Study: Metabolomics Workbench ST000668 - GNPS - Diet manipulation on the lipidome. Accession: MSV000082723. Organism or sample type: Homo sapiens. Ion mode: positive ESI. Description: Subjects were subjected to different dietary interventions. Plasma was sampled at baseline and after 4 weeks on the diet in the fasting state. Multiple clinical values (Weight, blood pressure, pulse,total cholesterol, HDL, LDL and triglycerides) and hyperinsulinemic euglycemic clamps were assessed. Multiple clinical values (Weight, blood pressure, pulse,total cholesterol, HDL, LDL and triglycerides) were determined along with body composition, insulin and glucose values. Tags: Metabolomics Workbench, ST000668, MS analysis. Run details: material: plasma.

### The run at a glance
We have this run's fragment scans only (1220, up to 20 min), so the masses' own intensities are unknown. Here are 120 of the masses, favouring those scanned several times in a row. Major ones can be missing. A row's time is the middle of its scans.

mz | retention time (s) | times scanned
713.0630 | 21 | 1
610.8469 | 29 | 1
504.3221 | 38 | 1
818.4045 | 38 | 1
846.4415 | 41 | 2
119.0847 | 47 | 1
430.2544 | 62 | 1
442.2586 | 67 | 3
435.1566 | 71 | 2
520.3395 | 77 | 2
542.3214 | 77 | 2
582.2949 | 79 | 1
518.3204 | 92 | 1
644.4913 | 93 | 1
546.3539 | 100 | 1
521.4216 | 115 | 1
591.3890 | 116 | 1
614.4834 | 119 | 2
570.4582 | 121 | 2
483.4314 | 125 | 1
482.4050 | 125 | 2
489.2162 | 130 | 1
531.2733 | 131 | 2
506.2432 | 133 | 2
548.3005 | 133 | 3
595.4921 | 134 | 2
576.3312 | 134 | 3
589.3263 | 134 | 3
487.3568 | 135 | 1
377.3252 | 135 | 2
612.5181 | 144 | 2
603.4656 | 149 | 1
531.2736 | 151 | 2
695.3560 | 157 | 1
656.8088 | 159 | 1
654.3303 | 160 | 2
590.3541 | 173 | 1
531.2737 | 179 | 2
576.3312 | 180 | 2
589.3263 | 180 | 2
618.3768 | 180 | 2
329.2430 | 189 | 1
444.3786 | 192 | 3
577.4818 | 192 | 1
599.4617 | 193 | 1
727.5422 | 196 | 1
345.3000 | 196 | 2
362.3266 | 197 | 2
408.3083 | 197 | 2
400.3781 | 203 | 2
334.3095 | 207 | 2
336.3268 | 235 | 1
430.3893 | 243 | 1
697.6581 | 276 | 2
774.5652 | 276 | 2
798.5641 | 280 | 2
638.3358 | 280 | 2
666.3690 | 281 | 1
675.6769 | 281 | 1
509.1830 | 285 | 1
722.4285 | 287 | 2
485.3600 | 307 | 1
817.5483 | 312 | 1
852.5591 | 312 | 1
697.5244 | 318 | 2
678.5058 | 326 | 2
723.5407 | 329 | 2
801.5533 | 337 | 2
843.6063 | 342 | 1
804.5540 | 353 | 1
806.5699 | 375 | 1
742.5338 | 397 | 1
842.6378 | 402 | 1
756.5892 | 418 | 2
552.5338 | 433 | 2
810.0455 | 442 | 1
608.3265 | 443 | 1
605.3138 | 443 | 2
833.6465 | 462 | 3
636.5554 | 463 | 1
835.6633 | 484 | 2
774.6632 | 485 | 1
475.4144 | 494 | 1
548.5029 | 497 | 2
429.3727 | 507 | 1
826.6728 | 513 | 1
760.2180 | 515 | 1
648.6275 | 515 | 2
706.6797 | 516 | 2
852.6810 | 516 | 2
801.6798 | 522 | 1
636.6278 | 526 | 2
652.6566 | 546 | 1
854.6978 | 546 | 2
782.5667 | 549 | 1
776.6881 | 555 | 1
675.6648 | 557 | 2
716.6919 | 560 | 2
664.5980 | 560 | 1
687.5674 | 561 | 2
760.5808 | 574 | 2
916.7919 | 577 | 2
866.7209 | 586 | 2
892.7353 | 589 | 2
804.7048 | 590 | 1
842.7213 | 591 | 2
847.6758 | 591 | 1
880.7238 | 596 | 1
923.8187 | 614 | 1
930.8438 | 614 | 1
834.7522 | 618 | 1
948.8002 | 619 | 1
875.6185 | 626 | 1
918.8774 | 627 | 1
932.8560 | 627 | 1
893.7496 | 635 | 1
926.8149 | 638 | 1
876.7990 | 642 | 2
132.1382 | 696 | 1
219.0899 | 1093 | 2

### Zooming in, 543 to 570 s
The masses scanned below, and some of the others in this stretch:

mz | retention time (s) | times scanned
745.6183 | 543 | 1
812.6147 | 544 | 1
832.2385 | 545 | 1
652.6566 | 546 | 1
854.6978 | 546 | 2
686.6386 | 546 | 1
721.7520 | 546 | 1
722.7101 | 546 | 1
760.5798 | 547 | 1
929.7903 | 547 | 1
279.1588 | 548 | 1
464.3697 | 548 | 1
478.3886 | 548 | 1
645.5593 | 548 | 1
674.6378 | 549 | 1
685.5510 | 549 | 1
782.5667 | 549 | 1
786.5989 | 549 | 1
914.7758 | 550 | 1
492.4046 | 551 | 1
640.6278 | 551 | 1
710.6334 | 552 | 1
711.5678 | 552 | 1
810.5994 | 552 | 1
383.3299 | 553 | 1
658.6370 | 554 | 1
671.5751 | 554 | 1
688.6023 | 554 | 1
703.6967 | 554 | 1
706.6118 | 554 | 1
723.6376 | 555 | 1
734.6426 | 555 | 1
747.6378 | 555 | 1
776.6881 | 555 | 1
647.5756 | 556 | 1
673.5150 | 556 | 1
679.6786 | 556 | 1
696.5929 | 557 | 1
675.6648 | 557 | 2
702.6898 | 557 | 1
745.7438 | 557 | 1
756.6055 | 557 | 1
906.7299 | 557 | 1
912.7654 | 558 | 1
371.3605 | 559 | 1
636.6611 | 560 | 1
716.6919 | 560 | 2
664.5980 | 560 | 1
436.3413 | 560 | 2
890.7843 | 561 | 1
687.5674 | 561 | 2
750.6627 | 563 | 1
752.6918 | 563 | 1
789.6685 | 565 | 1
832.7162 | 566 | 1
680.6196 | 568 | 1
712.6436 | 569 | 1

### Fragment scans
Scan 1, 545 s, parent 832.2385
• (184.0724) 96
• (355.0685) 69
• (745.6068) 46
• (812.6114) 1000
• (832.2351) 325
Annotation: Likely siloxane background ion. A better scan would help confirm this.

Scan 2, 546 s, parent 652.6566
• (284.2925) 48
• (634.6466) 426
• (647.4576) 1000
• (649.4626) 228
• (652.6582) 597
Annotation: Ion formula probably C42H86NO3+. Some main peaks are unassigned, so the spectrum may be mixed.

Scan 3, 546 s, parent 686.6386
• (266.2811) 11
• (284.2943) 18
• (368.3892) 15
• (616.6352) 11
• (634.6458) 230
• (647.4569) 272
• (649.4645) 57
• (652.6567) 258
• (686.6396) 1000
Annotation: The ion is C43H85NNaO3+. Another ion of the same compound would help confirm this.

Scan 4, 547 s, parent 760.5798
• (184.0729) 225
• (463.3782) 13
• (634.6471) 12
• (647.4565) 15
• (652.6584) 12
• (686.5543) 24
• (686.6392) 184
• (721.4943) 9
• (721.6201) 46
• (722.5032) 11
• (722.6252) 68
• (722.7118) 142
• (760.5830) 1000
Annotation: Level 3: PC 34:1 | C42H82NO8P | [M+H]+.
Assigned peaks:
- 184.0729 C5H15NO4P+
- 463.3782 C29H51O4+
- 760.5830 C42H83NO8P+ precursor

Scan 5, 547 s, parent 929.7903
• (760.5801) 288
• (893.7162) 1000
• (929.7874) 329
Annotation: Ion formula probably C57H105N2O7+. Another ion of the same compound would help confirm this. Some main peaks are unassigned, so the spectrum may be mixed.

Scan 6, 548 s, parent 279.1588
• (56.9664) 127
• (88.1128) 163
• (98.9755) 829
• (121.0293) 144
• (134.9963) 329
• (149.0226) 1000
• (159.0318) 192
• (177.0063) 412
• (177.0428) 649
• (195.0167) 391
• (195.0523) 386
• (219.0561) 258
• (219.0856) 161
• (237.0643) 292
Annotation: Likely formula C16H22O4 ([M+H]+, ion C16H23O4+). Some main peaks are unassigned, so the spectrum may be mixed.

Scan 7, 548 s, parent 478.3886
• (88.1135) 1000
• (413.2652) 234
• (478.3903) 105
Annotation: Ion formula probably C29H52NO4+. A better scan would help confirm this.

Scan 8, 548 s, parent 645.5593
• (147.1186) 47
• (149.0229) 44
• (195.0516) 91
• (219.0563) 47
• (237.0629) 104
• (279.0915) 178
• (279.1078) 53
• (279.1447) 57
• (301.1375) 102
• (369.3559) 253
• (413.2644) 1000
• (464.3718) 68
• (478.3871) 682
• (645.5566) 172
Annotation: The ion is C45H73O2+. A better scan would help confirm this. Some main peaks are unassigned, so the spectrum may be mixed.

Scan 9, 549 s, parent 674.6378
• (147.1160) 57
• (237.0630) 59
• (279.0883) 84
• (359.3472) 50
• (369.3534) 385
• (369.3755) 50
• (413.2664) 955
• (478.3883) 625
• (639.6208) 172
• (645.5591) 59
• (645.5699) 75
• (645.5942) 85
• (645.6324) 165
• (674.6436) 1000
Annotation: Ion formula probably C42H85NNaO3+. Another ion of the same compound would help confirm this. Some main peaks are unassigned, so the spectrum may be mixed.

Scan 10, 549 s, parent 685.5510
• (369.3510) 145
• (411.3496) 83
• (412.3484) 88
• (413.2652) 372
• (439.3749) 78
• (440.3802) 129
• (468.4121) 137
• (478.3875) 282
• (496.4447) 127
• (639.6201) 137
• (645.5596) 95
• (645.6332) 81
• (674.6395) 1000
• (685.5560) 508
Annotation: Ion formula probably C45H74NaO3+. A better scan would help confirm this. Some main peaks are unassigned, so the spectrum may be mixed.

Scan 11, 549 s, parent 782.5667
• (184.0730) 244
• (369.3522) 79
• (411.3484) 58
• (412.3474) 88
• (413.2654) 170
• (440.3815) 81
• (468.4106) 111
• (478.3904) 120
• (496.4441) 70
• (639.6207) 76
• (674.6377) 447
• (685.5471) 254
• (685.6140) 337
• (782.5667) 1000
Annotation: Elutes with scan 4, and the two masses fit one molecule, C42H82NO8P, as [M+H]+ there and [M+Na]+ here. Without that clue: Ion formula probably C44H81NO8P+.

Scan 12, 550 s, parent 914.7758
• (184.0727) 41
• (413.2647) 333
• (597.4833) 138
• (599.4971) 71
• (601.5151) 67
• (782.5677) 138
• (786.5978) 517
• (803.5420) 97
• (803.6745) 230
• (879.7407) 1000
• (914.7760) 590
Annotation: Ion formula probably C57H104NO7+.
Assigned peaks:
- 597.4833 C39H65O4+
- 601.5151 C39H69O4+
- 803.6745 C50H91O7+
- 879.7407 C57H99O6+ (loss of H2O + NH3)
- 914.7760 C57H104NO7+ precursor

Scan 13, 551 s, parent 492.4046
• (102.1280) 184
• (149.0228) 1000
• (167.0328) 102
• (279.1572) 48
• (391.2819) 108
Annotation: Ion formula probably C30H54NO4+. A better scan would help confirm this.
Assigned peaks:
- 102.1280 C6H16N+
- 149.0228 C8H5O3+
- 167.0328 C8H7O4+
- 279.1572 C16H23O4+
- 391.2819 C24H39O4+

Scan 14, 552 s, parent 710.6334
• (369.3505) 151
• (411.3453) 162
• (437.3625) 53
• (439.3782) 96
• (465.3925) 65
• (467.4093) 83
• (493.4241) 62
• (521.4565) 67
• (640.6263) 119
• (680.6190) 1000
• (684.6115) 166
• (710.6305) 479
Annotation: Ion formula probably C43H84NO6+. Likely class: Glycerolipids. A better scan would help confirm this.
Assigned peaks:
- 369.3505 C27H45+
- 411.3453 C25H47O4+
- 437.3625 C27H49O4+
- 439.3782 C27H51O4+
- 465.3925 C29H53O4+
- 467.4093 C29H55O4+
- 493.4241 C31H57O4+
- 521.4565 C33H61O4+
- 640.6263 C40H82NO4+ (loss of C3H2O2)
- 680.6190 C42H82NO5+ (loss of CH2O)
- 684.6115 C41H82NO6+ (loss of C2H2)
- 710.6305 C43H84NO6+ precursor

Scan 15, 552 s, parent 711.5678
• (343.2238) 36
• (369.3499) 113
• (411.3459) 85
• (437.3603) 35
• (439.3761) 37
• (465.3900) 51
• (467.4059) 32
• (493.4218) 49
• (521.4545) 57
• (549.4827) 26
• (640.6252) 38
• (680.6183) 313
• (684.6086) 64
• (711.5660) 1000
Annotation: Ion formula probably C47H76NaO3+. A better scan would help confirm this.

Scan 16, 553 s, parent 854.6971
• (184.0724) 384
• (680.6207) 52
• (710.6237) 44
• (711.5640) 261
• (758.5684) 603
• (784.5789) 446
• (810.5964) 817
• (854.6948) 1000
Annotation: Ion formula probably C50H97NO7P+. Some main peaks are unassigned, so the spectrum may be mixed.

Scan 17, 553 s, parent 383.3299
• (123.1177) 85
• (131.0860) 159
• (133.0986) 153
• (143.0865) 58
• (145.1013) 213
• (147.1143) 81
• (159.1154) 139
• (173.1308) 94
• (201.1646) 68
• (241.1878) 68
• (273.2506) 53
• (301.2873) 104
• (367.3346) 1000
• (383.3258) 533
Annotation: Candidate ion formulas, none certain: C27H43O+, score 0.77. If C27H43O+: assigned product ions: 301.2873 C22H37+, 201.1646 C15H21+, 145.1013 C11H13+, 143.0865 C11H11+, 131.0860 C10H11+, 123.1177 C9H15+. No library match.

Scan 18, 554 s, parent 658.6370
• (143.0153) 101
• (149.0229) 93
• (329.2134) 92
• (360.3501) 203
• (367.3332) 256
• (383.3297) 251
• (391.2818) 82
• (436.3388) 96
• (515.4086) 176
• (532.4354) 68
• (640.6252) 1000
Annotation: Losses from the precursor: H2O to 640.6252. Candidate ion formulas, none certain: C40H84NO5+, score 0.33. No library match.

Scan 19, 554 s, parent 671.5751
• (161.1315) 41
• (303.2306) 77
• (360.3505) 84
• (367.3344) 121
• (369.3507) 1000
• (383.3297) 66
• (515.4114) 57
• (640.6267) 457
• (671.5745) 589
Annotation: Likely the lipid CE 20:5 (C47H74O2, [M+H]+).
Assigned peaks:
- 161.1315 C12H17+
- 303.2306 C20H31O2+
- 367.3344 C27H43+
- 369.3507 C27H45+
- 383.3297 C27H43O+
- 671.5745 C47H75O2+ precursor

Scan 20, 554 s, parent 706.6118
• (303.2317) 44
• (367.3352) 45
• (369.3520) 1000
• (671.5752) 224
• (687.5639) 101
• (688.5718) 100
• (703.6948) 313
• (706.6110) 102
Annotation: Lipid CE 20:4;O (C47H76O3, [M+NH4]+); chains and positions are not fixed.
Assigned peaks:
- 303.2317 C20H31O2+
- 367.3352 C27H43+
- 369.3520 C27H45+
- 671.5752 C47H75O2+ (loss of H2O + NH3)
- 706.6110 C47H80NO3+ precursor

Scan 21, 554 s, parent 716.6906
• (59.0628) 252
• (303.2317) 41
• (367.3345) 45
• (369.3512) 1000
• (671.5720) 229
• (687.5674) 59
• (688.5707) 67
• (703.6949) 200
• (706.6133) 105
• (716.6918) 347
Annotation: Candidate ion formulas, none certain: C47H90NO3+, score 0.13. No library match.

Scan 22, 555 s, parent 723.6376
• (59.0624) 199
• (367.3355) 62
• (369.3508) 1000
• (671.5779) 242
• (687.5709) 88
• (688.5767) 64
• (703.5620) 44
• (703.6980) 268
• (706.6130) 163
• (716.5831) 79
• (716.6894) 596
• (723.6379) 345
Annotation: Ion formula probably C47H83N2O3+. Another ion of the same compound would help confirm this.

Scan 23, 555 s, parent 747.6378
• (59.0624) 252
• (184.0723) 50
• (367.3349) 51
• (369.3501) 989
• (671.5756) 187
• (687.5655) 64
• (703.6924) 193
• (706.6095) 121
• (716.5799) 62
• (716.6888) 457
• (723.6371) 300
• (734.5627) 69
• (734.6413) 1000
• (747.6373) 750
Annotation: Ion formula probably C49H83N2O3+. Another ion of the same compound would help confirm this.

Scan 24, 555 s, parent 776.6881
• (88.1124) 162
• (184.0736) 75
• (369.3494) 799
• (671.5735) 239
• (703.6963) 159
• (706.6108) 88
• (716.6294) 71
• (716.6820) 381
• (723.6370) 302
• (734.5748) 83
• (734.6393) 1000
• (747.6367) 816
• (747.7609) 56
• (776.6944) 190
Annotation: Losses from the precursor: C3H6 to 734.6393. By mass alone: 88.1124 C5H14N+. No confident formula. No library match.

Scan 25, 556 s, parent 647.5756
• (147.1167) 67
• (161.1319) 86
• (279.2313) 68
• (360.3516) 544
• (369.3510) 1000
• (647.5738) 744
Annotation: Likely the lipid CE 18:3 (C45H74O2, [M+H]+).
Assigned peaks:
- 147.1167 C11H15+
- 161.1319 C12H17+
- 279.2313 C18H31O2+
- 369.3510 C27H45+
- 647.5738 C45H75O2+ precursor

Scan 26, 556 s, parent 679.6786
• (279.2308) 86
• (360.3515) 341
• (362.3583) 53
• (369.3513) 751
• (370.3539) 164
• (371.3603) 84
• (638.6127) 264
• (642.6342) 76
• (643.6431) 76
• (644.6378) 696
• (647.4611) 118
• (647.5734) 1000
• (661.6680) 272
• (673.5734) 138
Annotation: Likely inorganic or metal-containing ion. A better scan would help confirm this.

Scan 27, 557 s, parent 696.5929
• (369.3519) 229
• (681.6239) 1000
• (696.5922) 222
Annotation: Ion formula probably C45H78NO4+. A better scan would help confirm this. Some main peaks are unassigned, so the spectrum may be mixed.

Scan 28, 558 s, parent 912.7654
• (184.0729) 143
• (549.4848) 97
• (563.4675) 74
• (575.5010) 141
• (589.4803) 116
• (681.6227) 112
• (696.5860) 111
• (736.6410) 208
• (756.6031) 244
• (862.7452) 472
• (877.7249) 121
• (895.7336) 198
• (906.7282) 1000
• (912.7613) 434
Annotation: Ion formula probably C57H102NO7+. A better scan would help confirm this.
Assigned peaks:
- 549.4848 C35H65O4+
- 563.4675 C35H63O5+
- 575.5010 C37H67O4+
- 589.4803 C37H65O5+
- 736.6410 C45H86NO6+
- 862.7452 C53H100NO7+ (loss of C4H2)
- 877.7249 C57H97O6+ (loss of H2O + NH3)
- 895.7336 C57H99O7+ (loss of NH3)
- 912.7613 C57H102NO7+ precursor

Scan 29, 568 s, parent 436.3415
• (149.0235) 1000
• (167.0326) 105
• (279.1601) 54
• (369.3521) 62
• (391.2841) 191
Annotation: Likely formula C26H42O4 ([M+NH4]+, ion C26H46NO4+). Likely class: Benzene and substituted derivatives. A better scan would help confirm this.
Ranked candidates for C26H42O4 [M+NH4]+:
- 0.10 Dinonyl phthalate, CCCCCCCCCOC(=O)c1ccccc1C(=O)OCCCCCCCCC
- 0.05 Octyl decyl phthalate, CCCCCCCCCCOC(=O)c1ccccc1C(=O)OCCCCCCCC
- 0.03 1-O-heptyl 2-O-undecyl benzene-1,2-dicarboxylate, CCCCCCCCCCCOC(=O)c1ccccc1C(=O)OCCCCCCC
- 0.03 bis(2-ethylheptyl) benzene-1,2-dicarboxylate, CCCCCC(CC)COC(=O)c1ccccc1C(=O)OCC(CC)CCCCC
- 0.79 not listed
Assigned peaks:
- 149.0235 C8H5O3+
- 167.0326 C8H7O4+
- 279.1601 C16H23O4+
- 391.2841 C24H39O4+ (loss of C2H7N)

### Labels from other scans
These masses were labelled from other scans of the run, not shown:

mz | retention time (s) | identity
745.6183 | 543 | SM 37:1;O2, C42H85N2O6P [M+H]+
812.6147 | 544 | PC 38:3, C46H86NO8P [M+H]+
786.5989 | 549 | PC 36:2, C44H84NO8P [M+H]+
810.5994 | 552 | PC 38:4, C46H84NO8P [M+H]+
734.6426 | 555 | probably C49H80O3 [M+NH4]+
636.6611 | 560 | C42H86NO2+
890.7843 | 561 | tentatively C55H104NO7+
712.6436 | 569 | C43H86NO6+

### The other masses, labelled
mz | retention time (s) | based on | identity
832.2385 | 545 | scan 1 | probably a siloxane background ion
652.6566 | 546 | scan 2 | tentatively C42H86NO3+ (the spectrum may be mixed)
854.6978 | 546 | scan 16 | tentatively C50H97NO7P+ (the spectrum may be mixed)
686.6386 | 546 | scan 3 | probably C43H85NNaO3+
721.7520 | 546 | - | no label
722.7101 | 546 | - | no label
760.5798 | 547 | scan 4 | PC 34:1, C42H82NO8P [M+H]+
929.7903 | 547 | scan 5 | tentatively C57H105N2O7+ (the spectrum may be mixed)
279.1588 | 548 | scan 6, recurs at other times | probably C16H22O4 [M+H]+ (the spectrum may be mixed) (perhaps background, or a peak's tail)
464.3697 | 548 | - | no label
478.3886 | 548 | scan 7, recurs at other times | tentatively C29H52NO4+ (perhaps background, or a peak's tail)
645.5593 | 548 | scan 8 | probably C45H73O2+ (the spectrum may be mixed)
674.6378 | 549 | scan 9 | tentatively C42H85NNaO3+ (the spectrum may be mixed)
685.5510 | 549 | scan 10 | tentatively C45H74NaO3+ (the spectrum may be mixed)
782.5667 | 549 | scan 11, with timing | tentatively C44H81NO8P+, though it may just be [M+Na]+ of the molecule that gives 760.5798 (PC 34:1)
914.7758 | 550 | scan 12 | tentatively C57H104NO7+
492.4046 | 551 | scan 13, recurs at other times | tentatively C30H54NO4+ (perhaps background, or a peak's tail)
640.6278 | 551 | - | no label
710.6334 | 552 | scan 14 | tentatively C43H84NO6+
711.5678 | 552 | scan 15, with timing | probably [M+Na]+ of the molecule that gives 706.6118 (CE 20:4;O)
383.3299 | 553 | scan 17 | no label
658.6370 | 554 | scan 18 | no label
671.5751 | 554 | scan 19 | likely CE 20:5, C47H74O2 [M+H]+
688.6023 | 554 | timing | probably [M+NH4]+ of the molecule that gives 671.5751 (likely CE 20:5)
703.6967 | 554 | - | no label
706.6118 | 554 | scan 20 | CE 20:4;O, C47H76O3 [M+NH4]+
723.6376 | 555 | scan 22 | tentatively C47H83N2O3+
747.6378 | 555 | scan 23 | tentatively C49H83N2O3+
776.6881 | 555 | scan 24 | no label
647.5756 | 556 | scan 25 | likely CE 18:3, C45H74O2 [M+H]+
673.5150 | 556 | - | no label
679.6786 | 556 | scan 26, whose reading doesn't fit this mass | no label
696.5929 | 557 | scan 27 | tentatively C45H78NO4+ (the spectrum may be mixed)
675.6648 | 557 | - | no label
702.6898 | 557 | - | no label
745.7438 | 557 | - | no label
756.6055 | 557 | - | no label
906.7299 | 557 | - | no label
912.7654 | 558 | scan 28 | tentatively C57H102NO7+
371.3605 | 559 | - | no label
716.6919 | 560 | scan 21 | no label
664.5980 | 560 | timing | probably [M+NH4]+ of the molecule that gives 647.5756 (likely CE 18:3)
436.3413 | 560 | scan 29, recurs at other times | probably C26H42O4 [M+NH4]+ (perhaps background, or a peak's tail)
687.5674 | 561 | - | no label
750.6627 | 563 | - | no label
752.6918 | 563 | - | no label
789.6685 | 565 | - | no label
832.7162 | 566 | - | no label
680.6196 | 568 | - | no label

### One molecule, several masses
- At 554 s, 2 masses probably come from one molecule, likely CE 20:5 (C47H74O2): 671.5751 [M+H]+ and 688.6023 [M+NH4]+.
- At 554 s, 2 masses probably come from one molecule, CE 20:4;O (C47H76O3): 706.6118 [M+NH4]+ and 711.5678 [M+Na]+.
- At 556 s, 2 masses probably come from one molecule, likely CE 18:3 (C45H74O2): 647.5756 [M+H]+ and 664.5980 [M+NH4]+.